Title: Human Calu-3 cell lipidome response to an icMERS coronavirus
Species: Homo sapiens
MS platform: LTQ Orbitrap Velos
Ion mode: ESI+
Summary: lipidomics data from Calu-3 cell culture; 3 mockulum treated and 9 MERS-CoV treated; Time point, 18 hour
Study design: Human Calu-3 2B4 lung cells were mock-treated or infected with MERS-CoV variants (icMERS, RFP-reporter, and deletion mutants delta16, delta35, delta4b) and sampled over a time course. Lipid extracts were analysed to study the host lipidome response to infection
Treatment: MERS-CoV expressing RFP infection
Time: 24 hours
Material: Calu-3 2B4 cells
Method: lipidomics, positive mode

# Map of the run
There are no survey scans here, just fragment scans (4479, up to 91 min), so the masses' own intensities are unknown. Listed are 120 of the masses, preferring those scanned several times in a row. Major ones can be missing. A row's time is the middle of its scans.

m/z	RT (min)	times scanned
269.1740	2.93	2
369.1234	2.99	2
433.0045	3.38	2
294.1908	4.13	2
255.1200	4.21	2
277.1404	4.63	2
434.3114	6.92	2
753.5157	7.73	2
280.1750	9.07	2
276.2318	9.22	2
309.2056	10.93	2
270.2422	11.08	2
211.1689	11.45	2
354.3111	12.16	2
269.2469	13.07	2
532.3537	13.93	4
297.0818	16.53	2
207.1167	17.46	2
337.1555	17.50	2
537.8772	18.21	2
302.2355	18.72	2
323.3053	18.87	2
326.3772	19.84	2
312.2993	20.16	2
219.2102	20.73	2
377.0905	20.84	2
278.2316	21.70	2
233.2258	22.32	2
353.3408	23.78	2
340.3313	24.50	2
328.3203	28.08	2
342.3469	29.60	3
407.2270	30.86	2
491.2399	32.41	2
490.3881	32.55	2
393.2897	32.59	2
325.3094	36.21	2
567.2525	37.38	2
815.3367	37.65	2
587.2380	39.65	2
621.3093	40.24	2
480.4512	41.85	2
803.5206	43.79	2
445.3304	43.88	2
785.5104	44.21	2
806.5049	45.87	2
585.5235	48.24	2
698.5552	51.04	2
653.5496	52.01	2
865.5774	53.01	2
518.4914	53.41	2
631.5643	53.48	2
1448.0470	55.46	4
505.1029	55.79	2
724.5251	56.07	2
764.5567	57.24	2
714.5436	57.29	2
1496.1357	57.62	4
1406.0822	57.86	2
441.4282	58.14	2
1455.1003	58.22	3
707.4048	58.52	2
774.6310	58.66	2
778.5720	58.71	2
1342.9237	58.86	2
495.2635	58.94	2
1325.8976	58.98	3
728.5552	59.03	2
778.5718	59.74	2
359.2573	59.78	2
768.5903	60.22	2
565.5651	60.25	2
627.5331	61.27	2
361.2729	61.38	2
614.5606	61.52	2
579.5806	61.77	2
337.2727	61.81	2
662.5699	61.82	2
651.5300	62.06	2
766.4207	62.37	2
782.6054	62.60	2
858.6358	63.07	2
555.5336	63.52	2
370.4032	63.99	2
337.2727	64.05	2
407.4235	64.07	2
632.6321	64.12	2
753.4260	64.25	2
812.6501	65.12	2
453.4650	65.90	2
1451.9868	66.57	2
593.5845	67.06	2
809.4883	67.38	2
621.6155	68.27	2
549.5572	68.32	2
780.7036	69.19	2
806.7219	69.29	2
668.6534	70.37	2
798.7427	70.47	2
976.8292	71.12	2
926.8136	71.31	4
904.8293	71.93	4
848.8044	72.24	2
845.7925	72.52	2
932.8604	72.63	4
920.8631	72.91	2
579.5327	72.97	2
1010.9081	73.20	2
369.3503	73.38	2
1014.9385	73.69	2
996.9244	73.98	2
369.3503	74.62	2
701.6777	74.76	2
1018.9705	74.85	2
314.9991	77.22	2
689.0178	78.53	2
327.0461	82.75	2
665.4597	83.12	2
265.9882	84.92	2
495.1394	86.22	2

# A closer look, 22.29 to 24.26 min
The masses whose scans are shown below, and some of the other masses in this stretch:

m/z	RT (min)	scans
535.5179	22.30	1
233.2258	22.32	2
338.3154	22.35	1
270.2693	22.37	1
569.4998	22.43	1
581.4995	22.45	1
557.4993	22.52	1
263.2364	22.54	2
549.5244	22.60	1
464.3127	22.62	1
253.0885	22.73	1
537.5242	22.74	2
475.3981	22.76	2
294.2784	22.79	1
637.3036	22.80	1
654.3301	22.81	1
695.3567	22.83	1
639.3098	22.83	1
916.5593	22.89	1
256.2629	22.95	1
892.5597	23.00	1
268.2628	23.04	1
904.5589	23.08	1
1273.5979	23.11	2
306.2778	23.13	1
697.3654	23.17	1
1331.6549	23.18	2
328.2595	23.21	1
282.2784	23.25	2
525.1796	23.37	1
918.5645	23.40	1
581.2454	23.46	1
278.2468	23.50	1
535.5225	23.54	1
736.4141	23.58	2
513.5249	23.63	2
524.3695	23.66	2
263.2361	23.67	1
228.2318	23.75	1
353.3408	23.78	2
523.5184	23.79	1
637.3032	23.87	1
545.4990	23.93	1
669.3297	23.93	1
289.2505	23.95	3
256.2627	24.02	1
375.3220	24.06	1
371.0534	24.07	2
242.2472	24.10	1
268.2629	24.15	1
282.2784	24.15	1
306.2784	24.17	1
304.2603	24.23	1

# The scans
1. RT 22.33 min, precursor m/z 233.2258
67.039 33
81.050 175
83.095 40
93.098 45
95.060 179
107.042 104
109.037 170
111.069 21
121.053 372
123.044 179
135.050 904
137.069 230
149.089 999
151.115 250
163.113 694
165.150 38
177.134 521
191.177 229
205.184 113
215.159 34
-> Ion formula C17H29+; adduct and structure open. This scan alone may not settle the call. Much of the strong signal is not assigned to this ion.

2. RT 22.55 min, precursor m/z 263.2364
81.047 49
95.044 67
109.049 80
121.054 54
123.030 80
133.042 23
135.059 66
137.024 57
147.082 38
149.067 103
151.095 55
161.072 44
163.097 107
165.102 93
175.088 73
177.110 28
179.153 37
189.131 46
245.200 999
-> Ion formula C18H31O+; adduct and structure open. This scan alone may not settle the call. Much of the strong signal is not assigned to this ion.

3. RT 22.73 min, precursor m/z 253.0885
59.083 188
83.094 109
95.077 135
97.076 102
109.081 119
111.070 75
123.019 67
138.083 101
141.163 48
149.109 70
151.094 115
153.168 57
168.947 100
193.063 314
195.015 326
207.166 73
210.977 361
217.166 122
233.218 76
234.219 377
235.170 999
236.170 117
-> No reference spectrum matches. No confident formula.

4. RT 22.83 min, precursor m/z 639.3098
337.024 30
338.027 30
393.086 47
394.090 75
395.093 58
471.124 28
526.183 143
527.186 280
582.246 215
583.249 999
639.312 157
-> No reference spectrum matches. Formula candidates: C31H47N2O12+, score 0.08. Precursor loses C4H8 to 583.249.

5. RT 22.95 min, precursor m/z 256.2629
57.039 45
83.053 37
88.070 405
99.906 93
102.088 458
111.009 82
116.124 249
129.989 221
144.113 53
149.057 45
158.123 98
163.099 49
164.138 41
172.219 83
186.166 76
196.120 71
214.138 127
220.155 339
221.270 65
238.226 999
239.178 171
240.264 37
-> Best ion formula, uncertain: C16H34NO+. Much of the strong signal is not assigned to this ion.

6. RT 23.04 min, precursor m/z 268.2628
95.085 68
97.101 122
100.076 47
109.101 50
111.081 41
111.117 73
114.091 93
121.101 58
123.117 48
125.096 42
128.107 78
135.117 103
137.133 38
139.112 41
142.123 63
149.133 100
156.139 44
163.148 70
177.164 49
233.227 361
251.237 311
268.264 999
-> Tentatively the lipid FA 17:1 amide (C17H33NO, [M+H]+).
Assigned peaks: 268.264 = C17H34NO+ (precursor) | 251.237 = C17H31O+ loss of NH3 | 233.227 = C17H29+ loss of H2O + NH3 | 156.139 = C9H18NO+ | 142.123 = C8H16NO+ | 139.112 = C9H15O+ | 137.133 = C10H17+ | 135.117 = C10H15+ | 128.107 = C7H14NO+ | 125.096 = C8H13O+ | 123.117 = C9H15+ | 121.101 = C9H13+ | 114.091 = C6H12NO+ | 111.117 = C8H15+ | 111.081 = C7H11O+ | 109.101 = C8H13+ | 100.076 = C5H10NO+ | 97.101 = C7H13+ | 95.085 = C7H11+

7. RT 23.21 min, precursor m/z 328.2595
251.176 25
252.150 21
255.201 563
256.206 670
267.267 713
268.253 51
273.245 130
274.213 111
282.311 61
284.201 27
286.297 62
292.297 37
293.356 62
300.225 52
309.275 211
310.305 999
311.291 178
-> Best ion formula, uncertain: C20H35NNaO+. Another ion of the same compound would help confirm this.

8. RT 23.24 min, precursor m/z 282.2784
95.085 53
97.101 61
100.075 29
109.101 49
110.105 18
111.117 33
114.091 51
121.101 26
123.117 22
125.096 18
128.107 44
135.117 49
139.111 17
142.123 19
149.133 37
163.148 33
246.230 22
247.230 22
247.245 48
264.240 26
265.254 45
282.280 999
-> Tentatively the lipid FA 18:1 amide (C18H35NO, [M+H]+).
Assigned peaks: 282.280 = C18H36NO+ (precursor) | 149.133 = C11H17+ | 142.123 = C8H16NO+ | 139.111 = C9H15O+ | 135.117 = C10H15+ | 128.107 = C7H14NO+ | 125.096 = C8H13O+ | 123.117 = C9H15+ | 121.101 = C9H13+ | 114.091 = C6H12NO+ | 111.117 = C8H15+ | 109.101 = C8H13+ | 100.075 = C5H10NO+ | 97.101 = C7H13+ | 95.085 = C7H11+

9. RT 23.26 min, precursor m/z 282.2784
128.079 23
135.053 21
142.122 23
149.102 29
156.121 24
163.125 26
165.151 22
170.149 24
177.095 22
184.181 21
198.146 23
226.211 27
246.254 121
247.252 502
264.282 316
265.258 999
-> Ion formula C18H36NO+; adduct and structure open. This scan alone may not settle the call. Much of the strong signal is not assigned to this ion.

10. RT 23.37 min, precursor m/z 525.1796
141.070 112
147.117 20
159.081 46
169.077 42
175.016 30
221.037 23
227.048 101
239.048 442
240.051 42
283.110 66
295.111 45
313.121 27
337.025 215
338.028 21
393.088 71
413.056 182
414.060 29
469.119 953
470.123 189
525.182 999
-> Ion C25H35O8P2+, likely [M+H]+ of C25H34O8P2; structure open.
Assigned peaks: 525.182 = C25H35O8P2+ (precursor) | 469.119 = C21H27O8P2+ loss of C4H8 | 413.056 = C17H19O8P2+ | 337.025 = C11H15O8P2+ | 295.111 = C15H20O4P+ | 283.110 = C14H20O4P+ | 239.048 = C11H12O4P+ | 227.048 = C10H12O4P+ | 159.081 = C11H11O+ | 141.070 = C11H9+
Possible structures for C25H34O8P2 [M+H]+ (probability): CC(C)(C)c1ccc(OP2(=O)OCC3(CO2)COP(=O)(Oc2ccc(C(C)(C)C)cc2)OC3)cc1 (in silico) (12%) | CC(C)(C)c1ccccc1OP1(=O)OCC2(CO1)COP(=O)(Oc1ccccc1C(C)(C)C)OC2 (in silico) (5%) | something else (83%)

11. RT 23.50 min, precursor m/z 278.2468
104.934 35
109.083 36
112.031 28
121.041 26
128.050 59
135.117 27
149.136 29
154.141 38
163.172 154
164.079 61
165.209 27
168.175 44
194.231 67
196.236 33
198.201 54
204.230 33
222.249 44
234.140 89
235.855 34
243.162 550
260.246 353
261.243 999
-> Ion formula C18H32NO+; adduct and structure open. This scan alone may not settle the call.

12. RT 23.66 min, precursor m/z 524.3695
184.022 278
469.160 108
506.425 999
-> Best ion formula, uncertain: C26H55NO7P+. Much of the strong signal is not assigned to this ion.

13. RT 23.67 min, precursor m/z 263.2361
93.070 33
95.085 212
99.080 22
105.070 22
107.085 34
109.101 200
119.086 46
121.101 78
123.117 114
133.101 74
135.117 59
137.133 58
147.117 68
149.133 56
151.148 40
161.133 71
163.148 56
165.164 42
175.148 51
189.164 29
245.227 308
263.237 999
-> Ion formula C18H31O+; adduct and structure open. Class: Fatty Acyls.
Assigned peaks: 263.237 = C18H31O+ (precursor) | 245.227 = C18H29+ loss of H2O | 189.164 = C14H21+ loss of C4H10O | 175.148 = C13H19+ loss of C5H12O | 165.164 = C12H21+ loss of C6H10O | 163.148 = C12H19+ | 161.133 = C12H17+ | 151.148 = C11H19+ | 149.133 = C11H17+ | 147.117 = C11H15+ | 137.133 = C10H17+ | 135.117 = C10H15+ | 133.101 = C10H13+ | 123.117 = C9H15+ | 121.101 = C9H13+ | 119.086 = C9H11+ | 109.101 = C8H13+ | 107.085 = C8H11+ | 105.070 = C8H9+ | 99.080 = C6H11O+ | 95.085 = C7H11+ | 93.070 = C7H9+

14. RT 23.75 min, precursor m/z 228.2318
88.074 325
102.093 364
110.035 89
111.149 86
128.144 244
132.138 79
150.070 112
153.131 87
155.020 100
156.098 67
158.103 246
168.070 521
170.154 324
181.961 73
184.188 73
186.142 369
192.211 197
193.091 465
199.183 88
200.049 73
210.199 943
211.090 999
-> Best ion formula, uncertain: C14H30NO+. Much of the strong signal is not assigned to this ion.

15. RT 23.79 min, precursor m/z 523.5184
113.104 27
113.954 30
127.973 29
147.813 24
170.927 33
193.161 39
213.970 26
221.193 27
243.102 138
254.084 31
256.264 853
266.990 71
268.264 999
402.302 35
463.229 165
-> [M+H]+ of C33H66N2O2; a weak lead is N-[(hexadecanoylamino)methyl]hexadecanamide, CCCCCCCCCCCCCCCC(=O)NCNC(=O)CCCCCCCCCCCCCCC or something close to it. This scan alone may not settle the call.
Assigned peaks: 268.264 = C17H34NO+ | 256.264 = C16H34NO+

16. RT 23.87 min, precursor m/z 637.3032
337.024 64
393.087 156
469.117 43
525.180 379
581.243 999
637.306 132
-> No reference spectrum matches. Formula candidates: C27H50NaO15+, score 0.71. If right, neutral C27H50O15, [M+Na]+. Under C27H50NaO15+: peaks explained: 581.243 C23H42NaO15+, 525.180 C19H34NaO15+, 469.117 C15H26NaO15+, 393.087 C11H21O15+. Precursor loses C4H8 to 581.243.

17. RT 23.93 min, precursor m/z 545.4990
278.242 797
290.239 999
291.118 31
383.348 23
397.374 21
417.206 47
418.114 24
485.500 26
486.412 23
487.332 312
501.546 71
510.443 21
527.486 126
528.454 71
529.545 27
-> Best ion formula, uncertain: C33H66N2NaO2+. Another ion of the same compound would help confirm this. Much of the strong signal is not assigned to this ion.

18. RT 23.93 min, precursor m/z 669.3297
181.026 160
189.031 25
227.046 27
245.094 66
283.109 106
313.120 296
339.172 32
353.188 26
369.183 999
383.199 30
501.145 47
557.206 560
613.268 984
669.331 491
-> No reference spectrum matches. Formula candidates: C41H46N2NaO5+, score 0.17. Precursor loses C4H8 to 613.268.

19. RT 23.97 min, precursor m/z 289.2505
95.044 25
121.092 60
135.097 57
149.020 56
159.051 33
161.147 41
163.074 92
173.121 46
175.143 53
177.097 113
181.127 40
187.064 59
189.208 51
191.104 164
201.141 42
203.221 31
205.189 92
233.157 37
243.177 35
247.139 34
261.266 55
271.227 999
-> Best ion formula, uncertain: C20H33O+. This scan alone may not settle the call. Much of the strong signal is not assigned to this ion.

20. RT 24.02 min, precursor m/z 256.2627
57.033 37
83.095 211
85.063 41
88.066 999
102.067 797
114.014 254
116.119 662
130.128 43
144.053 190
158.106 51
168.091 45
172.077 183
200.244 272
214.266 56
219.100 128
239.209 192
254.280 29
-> Best ion formula, uncertain: C16H34NO+. This scan alone may not settle the call.

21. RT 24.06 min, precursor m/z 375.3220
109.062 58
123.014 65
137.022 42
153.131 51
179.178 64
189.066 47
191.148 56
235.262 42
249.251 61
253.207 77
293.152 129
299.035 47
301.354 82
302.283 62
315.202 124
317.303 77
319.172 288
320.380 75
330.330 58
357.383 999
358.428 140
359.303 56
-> Ion formula C23H44NaO2+; adduct and structure open. Another ion of the same compound would help confirm this.

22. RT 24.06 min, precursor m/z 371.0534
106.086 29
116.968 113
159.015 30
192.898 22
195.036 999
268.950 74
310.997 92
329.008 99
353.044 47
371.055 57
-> Reads as metal adduct ion.

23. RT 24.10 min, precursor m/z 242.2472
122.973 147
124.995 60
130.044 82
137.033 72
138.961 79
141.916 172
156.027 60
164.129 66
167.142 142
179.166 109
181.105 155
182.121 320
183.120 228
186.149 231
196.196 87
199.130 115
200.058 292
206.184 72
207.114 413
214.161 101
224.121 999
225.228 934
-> Best ion formula, uncertain: C15H32NO+. This scan alone may not settle the call. Much of the strong signal is not assigned to this ion.

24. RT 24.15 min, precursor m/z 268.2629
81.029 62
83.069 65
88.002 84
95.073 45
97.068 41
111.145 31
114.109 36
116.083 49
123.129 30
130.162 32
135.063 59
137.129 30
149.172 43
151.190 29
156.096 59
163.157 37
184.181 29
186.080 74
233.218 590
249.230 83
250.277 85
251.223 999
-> Best ion formula, uncertain: C17H34NO+. This scan alone may not settle the call.

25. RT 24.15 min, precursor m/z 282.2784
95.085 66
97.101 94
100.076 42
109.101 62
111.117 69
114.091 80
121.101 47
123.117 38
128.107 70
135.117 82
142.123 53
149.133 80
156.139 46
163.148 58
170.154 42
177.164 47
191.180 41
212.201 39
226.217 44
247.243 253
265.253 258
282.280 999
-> Tentatively the lipid FA 18:1 amide (C18H35NO, [M+H]+).
Assigned peaks: 282.280 = C18H36NO+ (precursor) | 265.253 = C18H33O+ loss of NH3 | 247.243 = C18H31+ loss of H2O + NH3 | 226.217 = C14H28NO+ loss of C4H8 | 212.201 = C13H26NO+ loss of C5H10 | 170.154 = C10H20NO+ | 156.139 = C9H18NO+ | 149.133 = C11H17+ | 142.123 = C8H16NO+ | 135.117 = C10H15+ | 128.107 = C7H14NO+ | 123.117 = C9H15+ | 121.101 = C9H13+ | 114.091 = C6H12NO+ | 111.117 = C8H15+ | 109.101 = C8H13+ | 100.076 = C5H10NO+ | 97.101 = C7H13+ | 95.085 = C7H11+

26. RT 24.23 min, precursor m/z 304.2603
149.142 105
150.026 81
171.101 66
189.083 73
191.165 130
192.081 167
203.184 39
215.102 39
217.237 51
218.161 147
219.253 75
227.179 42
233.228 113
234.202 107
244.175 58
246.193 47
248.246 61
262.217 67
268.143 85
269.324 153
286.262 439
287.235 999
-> Ion formula C18H35NNaO+; adduct and structure open. Another ion of the same compound would help confirm this.

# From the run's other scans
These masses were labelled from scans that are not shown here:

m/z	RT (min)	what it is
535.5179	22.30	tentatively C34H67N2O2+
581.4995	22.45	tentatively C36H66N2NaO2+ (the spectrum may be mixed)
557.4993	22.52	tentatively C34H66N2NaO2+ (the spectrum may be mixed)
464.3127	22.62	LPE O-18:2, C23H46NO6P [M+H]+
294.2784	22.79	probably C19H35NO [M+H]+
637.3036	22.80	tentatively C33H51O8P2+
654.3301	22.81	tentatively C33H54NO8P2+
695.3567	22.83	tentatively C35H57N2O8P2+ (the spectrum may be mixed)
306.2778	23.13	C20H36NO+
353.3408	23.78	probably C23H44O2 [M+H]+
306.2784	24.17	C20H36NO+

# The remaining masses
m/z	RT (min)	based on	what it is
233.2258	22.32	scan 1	probably C17H29+ (the spectrum may be mixed)
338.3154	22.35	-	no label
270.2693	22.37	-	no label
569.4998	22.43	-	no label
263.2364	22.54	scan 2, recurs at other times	probably C18H31O+ (the spectrum may be mixed) (perhaps background, or a peak's tail)
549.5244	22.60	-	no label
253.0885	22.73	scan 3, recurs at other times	no label (perhaps background, or a peak's tail)
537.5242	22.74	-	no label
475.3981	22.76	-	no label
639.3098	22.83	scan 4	no label
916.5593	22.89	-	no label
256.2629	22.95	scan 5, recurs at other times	tentatively C16H34NO+ (the spectrum may be mixed) (perhaps background, or a peak's tail)
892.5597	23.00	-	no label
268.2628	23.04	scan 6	tentatively FA 17:1 amide, C17H33NO [M+H]+, usually a lab contaminant
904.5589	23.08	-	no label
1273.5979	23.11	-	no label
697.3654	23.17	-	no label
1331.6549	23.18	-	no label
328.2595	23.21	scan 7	tentatively C20H35NNaO+
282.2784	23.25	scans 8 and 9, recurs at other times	tentatively FA 18:1 amide, C18H35NO [M+H]+, usually a lab contaminant (perhaps background, or a peak's tail)
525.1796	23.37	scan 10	probably C25H34O8P2 [M+H]+
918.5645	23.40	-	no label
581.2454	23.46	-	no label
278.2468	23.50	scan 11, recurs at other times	probably C18H32NO+ (perhaps background, or a peak's tail)
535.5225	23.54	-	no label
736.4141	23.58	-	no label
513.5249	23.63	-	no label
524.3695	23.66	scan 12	tentatively C26H55NO7P+ (the spectrum may be mixed)
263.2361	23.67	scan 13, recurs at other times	C18H31O+ (perhaps background, or a peak's tail)
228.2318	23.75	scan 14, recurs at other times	tentatively C14H30NO+ (the spectrum may be mixed) (perhaps background, or a peak's tail)
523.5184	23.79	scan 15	tentatively N-[(hexadecanoylamino)methyl]hexadecanamide or an isomer, C33H66N2O2 [M+H]+, usually a lab contaminant
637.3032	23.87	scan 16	no label
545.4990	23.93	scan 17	tentatively C33H66N2NaO2+ (the spectrum may be mixed)
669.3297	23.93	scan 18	no label
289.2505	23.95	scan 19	tentatively C20H33O+ (the spectrum may be mixed)
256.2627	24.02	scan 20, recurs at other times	tentatively C16H34NO+ (perhaps background, or a peak's tail)
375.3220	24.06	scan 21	probably C23H44NaO2+
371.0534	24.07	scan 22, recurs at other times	probably a metal adduct ion (perhaps background, or a peak's tail)
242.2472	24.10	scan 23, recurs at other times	tentatively C15H32NO+ (the spectrum may be mixed) (perhaps background, or a peak's tail)
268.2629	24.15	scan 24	tentatively C17H34NO+
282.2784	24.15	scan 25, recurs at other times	tentatively FA 18:1 amide, C18H35NO [M+H]+, usually a lab contaminant (perhaps background, or a peak's tail)
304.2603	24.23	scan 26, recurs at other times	probably C18H35NNaO+ (perhaps background, or a peak's tail)